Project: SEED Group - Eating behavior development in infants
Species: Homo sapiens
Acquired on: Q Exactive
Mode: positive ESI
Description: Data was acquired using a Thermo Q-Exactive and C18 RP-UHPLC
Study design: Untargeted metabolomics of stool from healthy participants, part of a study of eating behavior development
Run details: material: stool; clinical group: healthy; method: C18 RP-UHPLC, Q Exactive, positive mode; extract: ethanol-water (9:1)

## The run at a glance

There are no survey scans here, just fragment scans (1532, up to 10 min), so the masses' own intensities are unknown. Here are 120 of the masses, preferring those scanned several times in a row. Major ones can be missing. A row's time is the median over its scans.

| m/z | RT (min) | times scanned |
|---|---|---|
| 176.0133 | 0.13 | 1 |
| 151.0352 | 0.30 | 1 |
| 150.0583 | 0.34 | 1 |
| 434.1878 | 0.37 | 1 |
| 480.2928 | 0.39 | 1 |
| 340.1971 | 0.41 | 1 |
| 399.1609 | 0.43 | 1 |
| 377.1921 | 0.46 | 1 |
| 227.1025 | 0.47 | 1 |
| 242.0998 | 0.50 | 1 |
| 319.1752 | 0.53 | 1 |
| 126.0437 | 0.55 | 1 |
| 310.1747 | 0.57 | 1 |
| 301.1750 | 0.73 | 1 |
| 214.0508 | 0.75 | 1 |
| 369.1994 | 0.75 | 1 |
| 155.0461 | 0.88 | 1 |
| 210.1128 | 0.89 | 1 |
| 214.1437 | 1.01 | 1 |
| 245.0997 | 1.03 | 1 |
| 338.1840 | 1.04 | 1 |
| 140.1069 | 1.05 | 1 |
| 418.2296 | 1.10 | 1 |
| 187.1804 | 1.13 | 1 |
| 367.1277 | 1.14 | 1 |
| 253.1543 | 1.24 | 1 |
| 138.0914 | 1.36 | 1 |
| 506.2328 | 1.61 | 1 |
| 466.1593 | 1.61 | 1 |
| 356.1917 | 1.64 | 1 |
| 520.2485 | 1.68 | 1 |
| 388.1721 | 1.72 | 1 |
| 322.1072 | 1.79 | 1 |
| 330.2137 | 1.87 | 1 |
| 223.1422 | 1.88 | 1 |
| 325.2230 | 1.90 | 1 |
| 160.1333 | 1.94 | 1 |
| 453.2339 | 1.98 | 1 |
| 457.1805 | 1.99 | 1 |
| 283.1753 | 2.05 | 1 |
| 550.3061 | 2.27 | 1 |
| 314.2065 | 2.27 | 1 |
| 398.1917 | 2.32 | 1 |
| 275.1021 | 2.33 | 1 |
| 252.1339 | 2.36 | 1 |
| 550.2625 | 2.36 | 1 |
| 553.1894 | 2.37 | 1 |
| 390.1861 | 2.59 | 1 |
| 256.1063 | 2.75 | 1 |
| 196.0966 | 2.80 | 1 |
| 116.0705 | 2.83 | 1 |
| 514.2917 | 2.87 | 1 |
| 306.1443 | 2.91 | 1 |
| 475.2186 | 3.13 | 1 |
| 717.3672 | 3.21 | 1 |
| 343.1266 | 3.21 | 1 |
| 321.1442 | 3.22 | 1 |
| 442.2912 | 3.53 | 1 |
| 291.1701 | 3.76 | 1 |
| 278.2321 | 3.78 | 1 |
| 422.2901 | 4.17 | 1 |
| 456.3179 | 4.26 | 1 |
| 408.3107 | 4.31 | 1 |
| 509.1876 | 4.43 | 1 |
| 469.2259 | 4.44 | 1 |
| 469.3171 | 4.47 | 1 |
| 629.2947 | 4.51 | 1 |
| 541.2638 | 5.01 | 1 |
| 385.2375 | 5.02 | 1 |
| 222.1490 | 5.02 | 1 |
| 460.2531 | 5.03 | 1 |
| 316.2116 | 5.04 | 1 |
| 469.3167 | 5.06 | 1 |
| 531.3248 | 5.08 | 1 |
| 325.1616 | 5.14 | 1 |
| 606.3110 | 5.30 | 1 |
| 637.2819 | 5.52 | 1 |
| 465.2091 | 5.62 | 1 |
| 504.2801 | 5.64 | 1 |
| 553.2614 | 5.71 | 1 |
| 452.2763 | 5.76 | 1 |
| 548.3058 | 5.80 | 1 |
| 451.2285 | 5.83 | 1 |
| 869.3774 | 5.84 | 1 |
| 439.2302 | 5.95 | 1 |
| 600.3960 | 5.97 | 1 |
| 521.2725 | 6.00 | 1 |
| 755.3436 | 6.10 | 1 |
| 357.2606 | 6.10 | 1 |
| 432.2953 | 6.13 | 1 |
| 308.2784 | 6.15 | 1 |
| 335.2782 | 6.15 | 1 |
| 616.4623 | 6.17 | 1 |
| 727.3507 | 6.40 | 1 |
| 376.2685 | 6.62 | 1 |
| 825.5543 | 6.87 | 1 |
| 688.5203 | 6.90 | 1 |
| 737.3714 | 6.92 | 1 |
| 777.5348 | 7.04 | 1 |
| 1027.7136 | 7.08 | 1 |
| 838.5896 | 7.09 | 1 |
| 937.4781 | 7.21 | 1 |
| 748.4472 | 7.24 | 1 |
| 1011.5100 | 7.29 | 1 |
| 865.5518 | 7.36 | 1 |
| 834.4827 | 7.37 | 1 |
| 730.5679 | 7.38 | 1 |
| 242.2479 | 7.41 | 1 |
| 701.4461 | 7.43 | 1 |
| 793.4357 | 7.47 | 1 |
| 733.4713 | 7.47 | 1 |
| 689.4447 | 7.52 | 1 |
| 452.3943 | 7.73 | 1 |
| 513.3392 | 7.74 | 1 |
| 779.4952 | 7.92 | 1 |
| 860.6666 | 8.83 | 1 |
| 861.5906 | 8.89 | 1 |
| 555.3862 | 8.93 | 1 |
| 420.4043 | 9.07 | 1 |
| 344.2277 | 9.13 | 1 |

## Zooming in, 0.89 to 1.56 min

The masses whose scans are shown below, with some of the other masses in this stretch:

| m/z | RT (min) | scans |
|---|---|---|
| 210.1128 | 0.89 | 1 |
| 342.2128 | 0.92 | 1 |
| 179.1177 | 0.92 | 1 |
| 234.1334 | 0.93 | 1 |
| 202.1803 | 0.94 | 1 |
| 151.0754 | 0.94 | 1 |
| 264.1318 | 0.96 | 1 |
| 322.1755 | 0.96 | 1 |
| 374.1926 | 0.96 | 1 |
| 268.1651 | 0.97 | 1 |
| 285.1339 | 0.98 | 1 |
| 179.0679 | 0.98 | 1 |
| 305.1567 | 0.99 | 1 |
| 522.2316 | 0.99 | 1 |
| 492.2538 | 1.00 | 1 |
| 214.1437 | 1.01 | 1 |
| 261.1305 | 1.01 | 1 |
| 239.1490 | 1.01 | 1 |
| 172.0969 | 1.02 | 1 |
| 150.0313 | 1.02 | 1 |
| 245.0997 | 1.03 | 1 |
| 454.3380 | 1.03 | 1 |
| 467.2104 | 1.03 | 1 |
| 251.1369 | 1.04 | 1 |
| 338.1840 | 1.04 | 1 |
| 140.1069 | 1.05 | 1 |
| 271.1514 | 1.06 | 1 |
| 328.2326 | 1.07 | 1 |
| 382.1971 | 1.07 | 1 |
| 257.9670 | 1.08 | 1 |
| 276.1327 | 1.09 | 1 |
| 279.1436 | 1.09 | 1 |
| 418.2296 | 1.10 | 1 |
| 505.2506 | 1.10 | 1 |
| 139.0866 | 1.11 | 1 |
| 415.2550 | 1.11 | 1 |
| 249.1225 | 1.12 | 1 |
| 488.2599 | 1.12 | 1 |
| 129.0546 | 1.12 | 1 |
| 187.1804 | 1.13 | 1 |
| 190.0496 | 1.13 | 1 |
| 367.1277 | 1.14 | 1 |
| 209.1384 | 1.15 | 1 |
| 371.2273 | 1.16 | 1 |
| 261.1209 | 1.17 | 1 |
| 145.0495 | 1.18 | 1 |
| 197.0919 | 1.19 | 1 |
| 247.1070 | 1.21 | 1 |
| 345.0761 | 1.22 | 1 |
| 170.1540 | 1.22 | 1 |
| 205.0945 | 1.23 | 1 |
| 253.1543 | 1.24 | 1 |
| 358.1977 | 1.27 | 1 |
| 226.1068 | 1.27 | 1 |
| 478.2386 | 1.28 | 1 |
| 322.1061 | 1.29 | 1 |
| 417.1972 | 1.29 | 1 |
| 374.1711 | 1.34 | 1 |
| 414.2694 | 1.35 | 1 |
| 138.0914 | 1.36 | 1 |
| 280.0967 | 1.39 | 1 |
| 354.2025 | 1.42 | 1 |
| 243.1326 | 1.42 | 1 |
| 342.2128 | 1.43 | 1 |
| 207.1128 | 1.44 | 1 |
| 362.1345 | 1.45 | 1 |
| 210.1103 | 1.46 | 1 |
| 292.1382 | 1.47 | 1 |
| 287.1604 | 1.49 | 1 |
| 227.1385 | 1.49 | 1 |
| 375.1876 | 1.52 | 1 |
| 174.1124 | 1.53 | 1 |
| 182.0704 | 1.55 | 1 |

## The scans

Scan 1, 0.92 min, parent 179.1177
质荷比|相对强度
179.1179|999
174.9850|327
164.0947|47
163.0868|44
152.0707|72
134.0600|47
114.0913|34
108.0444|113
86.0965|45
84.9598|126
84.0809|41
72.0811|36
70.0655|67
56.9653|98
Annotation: Best ion formula, uncertain: C10H15N2O+.

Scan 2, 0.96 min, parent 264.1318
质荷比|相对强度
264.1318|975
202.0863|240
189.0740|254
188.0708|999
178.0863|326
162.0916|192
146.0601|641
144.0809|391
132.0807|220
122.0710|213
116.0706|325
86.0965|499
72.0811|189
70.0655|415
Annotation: Best ion formula, uncertain: C11H19N3NaO3+. This ion alone may not settle the call.
Fragment ions:
  70.0655 C4H8N+
  72.0811 C4H10N+
  86.0965 C5H12N+
  116.0706 C5H10NO2+
  122.0710 C6H8N3+
  132.0807 C9H10N+
  144.0809 C10H10N+
  146.0601 C9H8NO+
  162.0916 C10H12NO+
  178.0863 C10H12NO2+
  264.1318 precursor

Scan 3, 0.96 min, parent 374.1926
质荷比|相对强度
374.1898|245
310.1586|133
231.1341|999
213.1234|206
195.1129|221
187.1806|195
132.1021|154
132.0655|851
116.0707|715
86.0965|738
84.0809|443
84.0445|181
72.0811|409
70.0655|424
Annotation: C16H28N3O7+; most likely C16H27N3O7 as [M+H]+. No structure assigned. Likely class: Carboxylic acids and derivatives.
Fragment ions:
  70.0655 C4H8N+
  72.0811 C4H10N+
  84.0445 C4H6NO+
  84.0809 C5H10N+
  86.0965 C5H12N+
  116.0707 C5H10NO2+
  132.0655 C5H10NO3+
  132.1021 C6H14NO2+
  187.1806 C10H23N2O+
  195.1129 C10H15N2O2+
  213.1234 C10H17N2O3+
  231.1341 C10H19N2O4+
  374.1898 precursor

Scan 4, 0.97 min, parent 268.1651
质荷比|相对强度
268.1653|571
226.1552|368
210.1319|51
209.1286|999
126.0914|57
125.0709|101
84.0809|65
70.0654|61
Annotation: C13H22N3O3+; most likely C13H21N3O3 as [M+H]+. No structure assigned. Likely class: Carboxylic acids and derivatives.
Fragment ions:
  70.0654 C4H8N+
  84.0809 C5H10N+
  125.0709 C6H9N2O+
  126.0914 C7H12NO+
  209.1286 C11H17N2O2+ (C2H5NO lost)
  226.1552 C11H20N3O2+ (C2H2O lost)
  268.1653 precursor
Structure candidates for C13H21N3O3 [M+H]+, most likely first:
  21% CC(=O)NCCCCC1NC(=O)C2CCCN2C1=O (in silico)
  79% not listed

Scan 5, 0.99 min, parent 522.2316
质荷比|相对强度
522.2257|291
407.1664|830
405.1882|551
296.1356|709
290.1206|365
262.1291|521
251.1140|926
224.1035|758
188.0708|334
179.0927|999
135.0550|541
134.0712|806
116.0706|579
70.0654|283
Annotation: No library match. Formula: undetermined. Fragments with one fitting formula: 134.0712 C7H8N3+, 116.0706 C5H10NO2+, 70.0654 C4H8N+. Possible markers: 70.0654 (proline immonium).

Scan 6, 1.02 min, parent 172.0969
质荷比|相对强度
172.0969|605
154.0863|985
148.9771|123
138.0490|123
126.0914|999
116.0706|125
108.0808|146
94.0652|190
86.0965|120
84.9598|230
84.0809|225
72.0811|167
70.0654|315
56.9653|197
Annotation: C8H14NO3+; most likely C8H13NO3 as [M+H]+. No structure assigned.
Fragment ions:
  70.0654 C4H8N+
  72.0811 C4H10N+
  84.0809 C5H10N+ (C3H4O3 lost)
  86.0965 C5H12N+ (C3H2O3 lost)
  94.0652 C6H8N+ (C2H6O3 lost)
  108.0808 C7H10N+ (CH2O2 + H2O lost)
  116.0706 C5H10NO2+ (C3H4O lost)
  126.0914 C7H12NO+ (CH2O2 lost)
  154.0863 C8H12NO2+ (H2O lost)
  172.0969 precursor

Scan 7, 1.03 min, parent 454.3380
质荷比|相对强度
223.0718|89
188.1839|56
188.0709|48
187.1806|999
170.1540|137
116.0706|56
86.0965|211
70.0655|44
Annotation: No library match. Formula: undetermined. Fragments with one fitting formula: 170.1540 C10H20NO+, 116.0706 C5H10NO2+, 86.0965 C5H12N+. Possible markers: 86.0965 (leucine or isoleucine immonium).

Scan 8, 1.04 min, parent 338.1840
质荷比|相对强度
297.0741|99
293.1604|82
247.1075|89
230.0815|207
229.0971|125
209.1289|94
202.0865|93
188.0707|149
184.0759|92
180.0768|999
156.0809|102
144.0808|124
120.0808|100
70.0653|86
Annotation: Best ion formula, uncertain: C18H25N3NaO2+.
Fragment ions:
  70.0653 C4H8N+
  120.0808 C8H10N+
  144.0808 C10H10N+
  156.0809 C11H10N+
  180.0768 C8H10N3O2+
  184.0759 C12H10NO+
  188.0707 C11H10NO2+
  202.0865 C12H12NO2+
  209.1289 C11H17N2O2+
  229.0971 C13H13N2O2+

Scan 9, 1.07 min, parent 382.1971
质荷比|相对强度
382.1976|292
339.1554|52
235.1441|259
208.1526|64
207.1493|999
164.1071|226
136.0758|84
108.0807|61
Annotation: Best ion formula, uncertain: C18H28N3O6+.
Fragment ions:
  108.0807 C7H10N+
  136.0758 C8H10NO+
  164.1071 C10H14NO+
  207.1493 C12H19N2O+
  235.1441 C13H19N2O2+
  339.1554 C16H23N2O6+ (C2H5N lost)
  382.1976 precursor

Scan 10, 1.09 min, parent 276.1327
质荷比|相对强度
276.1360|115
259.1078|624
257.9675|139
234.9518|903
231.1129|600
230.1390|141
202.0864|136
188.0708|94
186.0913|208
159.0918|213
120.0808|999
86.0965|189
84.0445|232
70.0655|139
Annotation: C14H18N3O3+; most likely C14H17N3O3 as [M+H]+. No structure assigned. A better scan would help confirm this.
Fragment ions:
  70.0655 C4H8N+
  84.0445 C4H6NO+
  86.0965 C5H12N+
  120.0808 C8H10N+
  159.0918 C10H11N2+
  186.0913 C12H12NO+ (C2H6N2O2 lost)
  188.0708 C11H10NO2+ (C3H8N2O lost)
  202.0864 C12H12NO2+ (C2H6N2O lost)
  231.1129 C13H15N2O2+ (CH3NO lost)
  259.1078 C14H15N2O3+ (NH3 lost)
  276.1360 precursor
Structure candidates for C14H17N3O3 [M+H]+, most likely first:
  51% tryptophylalanine, CC(NC(=O)C(N)Cc1c[nH]c2ccccc12)C(=O)O
  3% Alanyl-tryptophan, CC(N)C(=O)NC(Cc1c[nH]c2ccccc12)C(=O)O
  46% not listed

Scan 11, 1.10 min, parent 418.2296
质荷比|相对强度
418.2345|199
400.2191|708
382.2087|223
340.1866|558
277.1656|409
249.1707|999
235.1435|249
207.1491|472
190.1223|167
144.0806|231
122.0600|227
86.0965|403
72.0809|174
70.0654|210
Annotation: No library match. Formula: undetermined. Neutral losses: H2O to 400.2191, 2 H2O to 382.2087. Fragments with one fitting formula: 144.0806 C10H10N+, 122.0600 C7H8NO+, 86.0965 C5H12N+, 72.0809 C4H10N+, 70.0654 C4H8N+. Possible markers: 86.0965 (leucine or isoleucine immonium), 70.0654 (proline immonium).

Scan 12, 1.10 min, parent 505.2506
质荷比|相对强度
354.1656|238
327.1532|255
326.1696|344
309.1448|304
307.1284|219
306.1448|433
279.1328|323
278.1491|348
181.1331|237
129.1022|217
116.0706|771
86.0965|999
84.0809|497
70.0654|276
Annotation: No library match. Formula: undetermined. Fragments with one fitting formula: 129.1022 C6H13N2O+, 116.0706 C5H10NO2+, 86.0965 C5H12N+, 84.0809 C5H10N+, 70.0654 C4H8N+. Possible markers: 86.0965 (leucine or isoleucine immonium), 84.0809 (lysine or pipecolate immonium), 70.0654 (proline immonium).

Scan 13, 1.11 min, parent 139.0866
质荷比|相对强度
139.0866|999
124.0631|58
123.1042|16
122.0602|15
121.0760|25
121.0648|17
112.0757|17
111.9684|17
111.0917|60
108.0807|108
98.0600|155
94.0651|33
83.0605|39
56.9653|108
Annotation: The ion is C7H11N2O+.
Fragment ions:
  83.0605 C4H7N2+ (C3H4O lost)
  94.0651 C6H8N+ (CH3NO lost)
  98.0600 C5H8NO+ (C2H3N lost)
  111.0917 C6H11N2+ (CO lost)
  112.0757 C6H10NO+ (HCN lost)
  121.0760 C7H9N2+ (H2O lost)
  122.0602 C7H8NO+ (NH3 lost)
  124.0631 C6H8N2O+•
  139.0866 precursor

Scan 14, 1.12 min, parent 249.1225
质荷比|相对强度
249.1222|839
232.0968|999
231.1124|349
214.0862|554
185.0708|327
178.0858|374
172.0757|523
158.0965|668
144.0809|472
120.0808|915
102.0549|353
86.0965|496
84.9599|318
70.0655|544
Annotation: The ion is C13H17N2O3+.
Fragment ions:
  70.0655 C4H8N+
  86.0965 C5H12N+
  102.0549 C4H8NO2+
  120.0808 C8H10N+
  144.0809 C10H10N+
  158.0965 C11H12N+ (C2H5NO3 lost)
  172.0757 C11H10NO+ (C2H7NO2 lost)
  178.0858 C10H12NO2+ (C3H5NO lost)
  185.0708 C11H9N2O+
  214.0862 C13H12NO2+ (H2O + NH3 lost)
  231.1124 C13H15N2O2+ (H2O lost)
  232.0968 C13H14NO3+ (NH3 lost)
  249.1222 precursor

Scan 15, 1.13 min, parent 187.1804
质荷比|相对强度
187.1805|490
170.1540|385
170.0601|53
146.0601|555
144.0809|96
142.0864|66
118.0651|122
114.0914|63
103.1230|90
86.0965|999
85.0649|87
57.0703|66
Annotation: C10H23N2O+; most likely C10H22N2O as [M+H]+. No structure assigned.
Fragment ions:
  57.0703 C4H9+
  85.0649 C5H9O+
  86.0965 C5H12N+
  103.1230 C5H15N2+ (C5H8O lost)
  114.0914 C6H12NO+ (C4H11N lost)
  170.1540 C10H20NO+ (NH3 lost)
  187.1805 precursor
Structure candidates for C10H22N2O [M+H]+, most likely first:
  8% C5:0 Cadaverine, CCCCC(=O)NCCCCCN (in silico)
  4% N-(5-aminopentyl)-3-methylbutanamide, CC(C)CC(=O)NCCCCCN (in silico)
  88% not listed

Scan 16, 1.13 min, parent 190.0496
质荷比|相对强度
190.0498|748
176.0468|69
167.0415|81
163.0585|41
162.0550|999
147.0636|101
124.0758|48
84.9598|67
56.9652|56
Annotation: C10H8NO3+; most likely C10H7NO3 as [M+H]+. No structure assigned.
Fragment ions:
  162.0550 C9H8NO2+ (CO lost)
  190.0498 precursor
Structure candidates for C10H7NO3 [M+H]+, most likely first:
  35% Kynurenic acid, O=C(O)c1cc(=O)c2ccccc2[nH]1
  8% (8-hydroxyquinolin-2-yl) formate, O=COc1ccc2cccc(O)c2n1
  4% 8-hydroxy-2-quinolinecarboxylic acid, O=C(O)c1ccc2cccc(O)c2n1
  53% not listed

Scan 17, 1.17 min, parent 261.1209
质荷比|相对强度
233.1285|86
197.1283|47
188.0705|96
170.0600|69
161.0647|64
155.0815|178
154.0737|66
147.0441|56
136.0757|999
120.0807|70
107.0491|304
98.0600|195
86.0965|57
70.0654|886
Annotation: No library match. Formula: undetermined. Fragments with one fitting formula: 155.0815 C7H11N2O2+, 136.0757 C8H10NO+, 120.0807 C8H10N+, 107.0491 C7H7O+, 98.0600 C5H8NO+, 86.0965 C5H12N+, 70.0654 C4H8N+. Possible markers: 136.0757 (tyrosine immonium), 70.0654 (proline immonium).

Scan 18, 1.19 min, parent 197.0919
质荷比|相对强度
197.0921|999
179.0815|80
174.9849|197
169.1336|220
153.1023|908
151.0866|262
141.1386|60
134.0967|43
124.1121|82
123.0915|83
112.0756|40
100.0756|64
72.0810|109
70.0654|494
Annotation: C9H13N2O3+; most likely C9H12N2O3 as [M+H]+. No structure assigned.
Fragment ions:
  70.0654 C4H8N+
  72.0810 C4H10N+
  100.0756 C5H10NO+ (C4H3NO2 lost)
  112.0756 C6H10NO+ (C3H3NO2 lost)
  123.0915 C7H11N2+ (C2H2O3 lost)
  151.0866 C8H11N2O+ (CH2O2 lost)
  153.1023 C8H13N2O+ (CO2 lost)
  179.0815 C9H11N2O2+ (H2O lost)
  197.0921 precursor

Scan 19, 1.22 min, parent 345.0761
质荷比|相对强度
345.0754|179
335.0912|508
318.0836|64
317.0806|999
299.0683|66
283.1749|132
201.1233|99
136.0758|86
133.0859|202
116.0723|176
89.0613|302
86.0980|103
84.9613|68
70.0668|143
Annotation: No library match. Formula: undetermined. Neutral losses: CO to 317.0806. Fragments with one fitting formula: 136.0758 C8H10NO+.

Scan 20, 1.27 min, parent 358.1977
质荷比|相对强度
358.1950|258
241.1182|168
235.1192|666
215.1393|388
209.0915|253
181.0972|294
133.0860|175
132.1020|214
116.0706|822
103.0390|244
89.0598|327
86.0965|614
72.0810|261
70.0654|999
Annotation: C16H28N3O6+; most likely C16H27N3O6 as [M+H]+. No structure assigned.
Fragment ions:
  70.0654 C4H8N+
  72.0810 C4H10N+
  86.0965 C5H12N+
  89.0598 C4H9O2+
  103.0390 C4H7O3+
  116.0706 C5H10NO2+
  132.1020 C6H14NO2+
  181.0972 C9H13N2O2+
  209.0915 C10H13N2O3+
  215.1393 C10H19N2O3+
  241.1182 C11H17N2O4+
  358.1950 precursor
Structure candidates for C16H27N3O6 [M+H]+, most likely first:
  19% Leu-Glu-Pro, CC(C)CC(N)C(=O)NC(CCC(=O)O)C(=O)N1CCCC1C(=O)O
  10% Ile-Glu-Pro, CCC(C)C(N)C(=O)NC(CCC(=O)O)C(=O)N1CCCC1C(=O)O
  10% Glu-Leu-Pro, CC(C)CC(NC(=O)C(N)CCC(=O)O)C(=O)N1CCCC1C(=O)O
  7% Glu-Ile-Pro, CCC(C)C(NC(=O)C(N)CCC(=O)O)C(=O)N1CCCC1C(=O)O
  54% not listed

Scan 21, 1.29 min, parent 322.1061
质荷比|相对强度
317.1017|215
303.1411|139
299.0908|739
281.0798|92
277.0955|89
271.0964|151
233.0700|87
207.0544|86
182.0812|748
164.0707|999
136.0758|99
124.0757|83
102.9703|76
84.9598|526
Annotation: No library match. Formula: undetermined. Fragments with one fitting formula: 136.0758 C8H10NO+, 124.0757 C7H10NO+.

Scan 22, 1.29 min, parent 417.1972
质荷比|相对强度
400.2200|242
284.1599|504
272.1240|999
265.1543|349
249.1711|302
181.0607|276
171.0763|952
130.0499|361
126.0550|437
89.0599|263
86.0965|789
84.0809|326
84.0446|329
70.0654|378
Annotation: C17H29N4O8+; most likely C17H28N4O8 as [M+H]+. No structure assigned.
Fragment ions:
  70.0654 C4H8N+
  84.0446 C4H6NO+
  84.0809 C5H10N+
  86.0965 C5H12N+
  89.0599 C4H9O2+
  126.0550 C6H8NO2+
  130.0499 C5H8NO3+
  171.0763 C7H11N2O3+
  181.0607 C8H9N2O3+
  249.1711 C13H21N4O+
  265.1543 C14H21N2O3+
  272.1240 C11H18N3O5+
  284.1599 C13H22N3O4+

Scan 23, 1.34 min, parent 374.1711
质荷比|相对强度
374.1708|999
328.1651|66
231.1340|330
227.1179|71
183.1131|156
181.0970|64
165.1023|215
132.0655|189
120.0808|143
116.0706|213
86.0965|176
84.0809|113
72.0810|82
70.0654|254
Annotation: C19H24N3O5+; most likely C19H23N3O5 as [M+H]+. No structure assigned.
Fragment ions:
  70.0654 C4H8N+
  72.0810 C4H10N+
  84.0809 C5H10N+
  86.0965 C5H12N+
  116.0706 C5H10NO2+
  120.0808 C8H10N+
  132.0655 C5H10NO3+
  165.1023 C9H13N2O+
  181.0970 C9H13N2O2+
  183.1131 C9H15N2O2+
  227.1179 C14H15N2O+
  231.1340 C10H19N2O4+
  328.1651 C18H22N3O3+ (CH2O2 lost)
  374.1708 precursor

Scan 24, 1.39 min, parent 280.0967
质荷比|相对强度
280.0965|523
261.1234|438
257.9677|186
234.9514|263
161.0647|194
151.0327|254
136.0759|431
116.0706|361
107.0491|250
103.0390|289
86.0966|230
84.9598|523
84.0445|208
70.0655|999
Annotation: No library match. Formula: undetermined. Fragments with one fitting formula: 116.0706 C5H10NO2+, 107.0491 C7H7O+, 103.0390 C4H7O3+, 86.0966 C5H12N+, 84.0445 C4H6NO+, 70.0655 C4H8N+. Possible markers: 86.0966 (leucine or isoleucine immonium), 84.0445 (glutamate or glutamine fragment), 70.0655 (proline immonium).

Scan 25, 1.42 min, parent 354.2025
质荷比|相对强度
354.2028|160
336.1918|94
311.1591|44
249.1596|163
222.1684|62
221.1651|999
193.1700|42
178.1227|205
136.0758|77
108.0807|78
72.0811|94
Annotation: Best ion formula, uncertain: C17H28N3O5+.
Fragment ions:
  72.0811 C4H10N+
  108.0807 C7H10N+
  136.0758 C8H10NO+
  178.1227 C11H16NO+
  193.1700 C12H21N2+
  221.1651 C13H21N2O+
  249.1596 C14H21N2O2+
  311.1591 C15H23N2O5+ (C2H5N lost)
  336.1918 C17H26N3O4+ (H2O lost)
  354.2028 precursor

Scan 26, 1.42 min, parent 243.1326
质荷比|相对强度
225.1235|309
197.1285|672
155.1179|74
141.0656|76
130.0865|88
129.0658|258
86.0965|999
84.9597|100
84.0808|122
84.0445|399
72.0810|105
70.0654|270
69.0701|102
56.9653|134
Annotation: C11H19N2O4+; most likely C11H18N2O4 as [M+H]+. No structure assigned.
Fragment ions:
  69.0701 C5H9+
  70.0654 C4H8N+
  72.0810 C4H10N+
  84.0445 C4H6NO+
  84.0808 C5H10N+
  86.0965 C5H12N+
  129.0658 C5H9N2O2+
  130.0865 C6H12NO2+
  141.0656 C6H9N2O2+
  155.1179 C8H15N2O+ (C3H4O3 lost)
  197.1285 C10H17N2O2+ (CH2O2 lost)
  225.1235 C11H17N2O3+ (H2O lost)
Structure candidates for C11H18N2O4 [M+H]+, most likely first:
  6% 3-(5-butan-2-yl-3,6-dioxopiperazin-2-yl)propanoic acid, CCC(C)C1NC(=O)C(CCC(=O)O)NC1=O
  6% PyroglutamylIsoleucine, CCC(C)C(NC(=O)C1CCC(=O)N1)C(=O)O
  5% Pyroglutamylleucine, CC(C)CC(NC(=O)C1CCC(=O)N1)C(=O)O
  83% not listed

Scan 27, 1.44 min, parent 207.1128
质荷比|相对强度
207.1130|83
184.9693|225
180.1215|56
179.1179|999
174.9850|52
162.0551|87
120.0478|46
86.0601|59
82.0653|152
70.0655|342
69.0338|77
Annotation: The ion is C11H15N2O2+.
Fragment ions:
  69.0338 C4H5O+
  70.0655 C4H8N+
  82.0653 C5H8N+
  86.0601 C4H8NO+
  162.0551 C9H8NO2+ (C2H7N lost)
  179.1179 C10H15N2O+ (CO lost)
  207.1130 precursor

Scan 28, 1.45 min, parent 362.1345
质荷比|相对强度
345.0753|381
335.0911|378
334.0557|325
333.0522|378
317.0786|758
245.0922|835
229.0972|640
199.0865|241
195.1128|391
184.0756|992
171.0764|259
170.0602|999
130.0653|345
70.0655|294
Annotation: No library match. Candidate ion formulas, none certain: C17H20N3O6+ 0.77. If right, neutral C17H19N3O6, [M+H]+. Assuming C17H20N3O6+: fragment formulas: 245.0922 C13H13N2O3+, 229.0972 C13H13N2O2+, 199.0865 C12H11N2O+, 195.1128 C10H15N2O2+, 184.0756 C12H10NO+, 171.0764 C7H11N2O3+, 170.0602 C11H8NO+, 130.0653 C9H8N+, 70.0655 C4H8N+.

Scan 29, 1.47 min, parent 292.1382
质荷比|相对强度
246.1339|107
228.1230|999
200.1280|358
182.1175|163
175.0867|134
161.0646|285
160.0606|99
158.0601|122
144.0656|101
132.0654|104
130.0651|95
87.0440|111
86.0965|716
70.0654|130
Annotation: C12H22NO7+; most likely C12H21NO7 as [M+H]+. No structure assigned.
Fragment ions:
  70.0654 C4H8N+
  86.0965 C5H12N+
  87.0440 C4H7O2+
  130.0651 C9H8N+
  132.0654 C5H10NO3+
  144.0656 C6H10NO3+
  158.0601 C10H8NO+
  160.0606 C6H10NO4+
  182.1175 C10H16NO2+
  200.1280 C10H18NO3+ (C2H4O4 lost)
  228.1230 C11H18NO4+ (CH2O2 + H2O lost)
  246.1339 C11H20NO5+ (CH2O2 lost)

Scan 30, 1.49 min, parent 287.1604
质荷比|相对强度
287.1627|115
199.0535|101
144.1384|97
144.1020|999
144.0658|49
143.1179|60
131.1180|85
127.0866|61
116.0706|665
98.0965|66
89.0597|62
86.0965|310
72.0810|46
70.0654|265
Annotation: C13H23N2O5+; most likely C13H22N2O5 as [M+H]+. No structure assigned.
Fragment ions:
  70.0654 C4H8N+
  72.0810 C4H10N+
  86.0965 C5H12N+
  89.0597 C4H9O2+
  98.0965 C6H12N+
  116.0706 C5H10NO2+
  127.0866 C6H11N2O+
  131.1180 C6H15N2O+
  143.1179 C7H15N2O+
  144.0658 C6H10NO3+
  144.1020 C7H14NO2+
  144.1384 C8H18NO+
  287.1627 precursor

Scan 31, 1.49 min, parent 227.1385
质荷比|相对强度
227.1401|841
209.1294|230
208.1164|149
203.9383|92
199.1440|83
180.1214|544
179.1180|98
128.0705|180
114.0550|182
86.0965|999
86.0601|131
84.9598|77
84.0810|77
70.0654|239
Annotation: The ion is C11H19N2O3+.
Fragment ions:
  70.0654 C4H8N+
  84.0810 C5H10N+
  86.0601 C4H8NO+
  86.0965 C5H12N+
  114.0550 C5H8NO2+
  128.0705 C6H10NO2+ (C5H9NO lost)
  179.1180 C10H15N2O+ (CH4O2 lost)
  199.1440 C10H19N2O2+ (CO lost)
  209.1294 C11H17N2O2+ (H2O lost)
  227.1401 precursor

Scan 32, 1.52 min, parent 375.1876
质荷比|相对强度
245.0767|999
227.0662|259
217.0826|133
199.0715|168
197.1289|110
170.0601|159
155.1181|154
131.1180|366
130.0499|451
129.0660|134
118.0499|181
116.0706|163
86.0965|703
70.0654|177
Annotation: Best ion formula, uncertain: C15H27N4O7+.
Fragment ions:
  70.0654 C4H8N+
  86.0965 C5H12N+
  116.0706 C5H10NO2+
  118.0499 C4H8NO3+
  129.0660 C5H9N2O2+
  130.0499 C5H8NO3+
  131.1180 C6H15N2O+
  155.1181 C8H15N2O+
  170.0601 C11H8NO+
  197.1289 C10H17N2O2+
  199.0715 C8H11N2O4+
  217.0826 C8H13N2O5+
  227.0662 C9H11N2O5+
  245.0767 C9H13N2O6+
Structure candidates for C15H26N4O7 [M+H]+, most likely first:
  10% Leu-Gln-Asp, CC(C)CC(N)C(=O)NC(CCC(N)=O)C(=O)NC(CC(=O)O)C(=O)O
  5% Leu-Asn-Glu, CC(C)CC(N)C(=O)NC(CC(N)=O)C(=O)NC(CCC(=O)O)C(=O)O
  4% CC(C)CC(N)C(=O)NC(=O)CCC(N)C(=O)NC(CC(=O)O)C(=O)O (in silico)
  81% not listed

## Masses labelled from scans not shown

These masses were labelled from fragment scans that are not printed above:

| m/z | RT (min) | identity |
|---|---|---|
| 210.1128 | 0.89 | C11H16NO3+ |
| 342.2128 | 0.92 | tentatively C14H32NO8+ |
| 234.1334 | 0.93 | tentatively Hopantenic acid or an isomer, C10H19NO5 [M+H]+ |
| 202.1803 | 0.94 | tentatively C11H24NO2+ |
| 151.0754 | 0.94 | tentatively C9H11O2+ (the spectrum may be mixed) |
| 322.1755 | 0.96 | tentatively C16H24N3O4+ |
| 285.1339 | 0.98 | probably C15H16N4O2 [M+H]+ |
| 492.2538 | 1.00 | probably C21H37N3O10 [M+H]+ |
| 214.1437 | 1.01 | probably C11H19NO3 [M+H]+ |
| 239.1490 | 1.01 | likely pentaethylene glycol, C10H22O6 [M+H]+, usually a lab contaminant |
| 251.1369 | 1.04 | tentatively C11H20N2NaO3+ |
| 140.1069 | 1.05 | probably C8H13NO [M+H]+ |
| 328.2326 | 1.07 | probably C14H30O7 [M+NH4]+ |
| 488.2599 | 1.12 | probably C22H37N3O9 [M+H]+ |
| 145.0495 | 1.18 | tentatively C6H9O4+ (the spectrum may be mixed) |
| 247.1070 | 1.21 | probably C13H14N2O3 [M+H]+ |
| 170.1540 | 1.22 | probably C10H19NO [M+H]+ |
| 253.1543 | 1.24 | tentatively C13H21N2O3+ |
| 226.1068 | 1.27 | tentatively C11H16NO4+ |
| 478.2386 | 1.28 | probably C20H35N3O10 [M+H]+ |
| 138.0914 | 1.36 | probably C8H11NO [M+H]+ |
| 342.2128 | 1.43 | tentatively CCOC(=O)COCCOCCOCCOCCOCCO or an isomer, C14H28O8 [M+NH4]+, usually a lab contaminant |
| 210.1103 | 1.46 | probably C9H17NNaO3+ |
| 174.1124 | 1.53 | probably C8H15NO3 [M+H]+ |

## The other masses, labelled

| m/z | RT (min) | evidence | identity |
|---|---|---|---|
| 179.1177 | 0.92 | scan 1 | tentatively C10H15N2O+ |
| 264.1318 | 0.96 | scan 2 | tentatively C11H19N3NaO3+ |
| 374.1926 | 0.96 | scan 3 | probably C16H27N3O7 [M+H]+ |
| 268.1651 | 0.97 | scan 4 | probably C13H21N3O3 [M+H]+ |
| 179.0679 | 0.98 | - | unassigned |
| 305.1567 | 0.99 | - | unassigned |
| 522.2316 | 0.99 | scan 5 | unassigned |
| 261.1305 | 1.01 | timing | probably [M+Na]+ of the molecule that gives 239.1490 (likely pentaethylene glycol), usually a lab contaminant |
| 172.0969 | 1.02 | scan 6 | probably C8H13NO3 [M+H]+ |
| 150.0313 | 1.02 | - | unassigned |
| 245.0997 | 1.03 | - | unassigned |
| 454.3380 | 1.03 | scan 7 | unassigned |
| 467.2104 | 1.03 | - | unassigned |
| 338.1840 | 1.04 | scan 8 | tentatively C18H25N3NaO2+ |
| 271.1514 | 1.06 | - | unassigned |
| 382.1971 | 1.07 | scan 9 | tentatively C18H28N3O6+ |
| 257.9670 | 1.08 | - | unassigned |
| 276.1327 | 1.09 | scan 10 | probably C14H17N3O3 [M+H]+ |
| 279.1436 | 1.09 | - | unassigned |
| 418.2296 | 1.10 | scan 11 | unassigned |
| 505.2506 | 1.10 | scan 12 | unassigned |
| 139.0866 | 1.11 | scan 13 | C7H11N2O+ |
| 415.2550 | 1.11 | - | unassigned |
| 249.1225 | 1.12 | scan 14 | C13H17N2O3+ |
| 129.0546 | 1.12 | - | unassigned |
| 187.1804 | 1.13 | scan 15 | probably C10H22N2O [M+H]+ |
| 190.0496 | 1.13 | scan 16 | probably C10H7NO3 [M+H]+ |
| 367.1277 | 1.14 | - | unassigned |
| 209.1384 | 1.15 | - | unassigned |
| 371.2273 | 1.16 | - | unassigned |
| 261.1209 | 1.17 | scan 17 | unassigned |
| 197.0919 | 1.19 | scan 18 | probably C9H12N2O3 [M+H]+ |
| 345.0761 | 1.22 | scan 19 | unassigned |
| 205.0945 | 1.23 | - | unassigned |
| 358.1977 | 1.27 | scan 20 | probably C16H27N3O6 [M+H]+ |
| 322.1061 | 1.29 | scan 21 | unassigned |
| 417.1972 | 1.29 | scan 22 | probably C17H28N4O8 [M+H]+ |
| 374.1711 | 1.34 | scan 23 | probably C19H23N3O5 [M+H]+ |
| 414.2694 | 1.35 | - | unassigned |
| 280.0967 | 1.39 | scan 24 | unassigned |
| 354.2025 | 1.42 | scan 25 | tentatively C17H28N3O5+ |
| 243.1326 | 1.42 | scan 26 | probably C11H18N2O4 [M+H]+ |
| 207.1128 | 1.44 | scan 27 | C11H15N2O2+ |
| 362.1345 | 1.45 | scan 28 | unassigned |
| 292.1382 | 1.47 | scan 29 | probably C12H21NO7 [M+H]+ |
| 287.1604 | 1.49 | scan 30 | probably C13H22N2O5 [M+H]+ |
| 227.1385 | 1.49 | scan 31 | C11H19N2O3+ |
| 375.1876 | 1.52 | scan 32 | tentatively C15H27N4O7+ |
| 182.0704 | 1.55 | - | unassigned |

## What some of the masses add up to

- At 1.01 min, 2 masses probably come from one molecule, likely pentaethylene glycol (C10H22O6), usually a lab contaminant: 239.1490 [M+H]+ and 261.1305 [M+Na]+.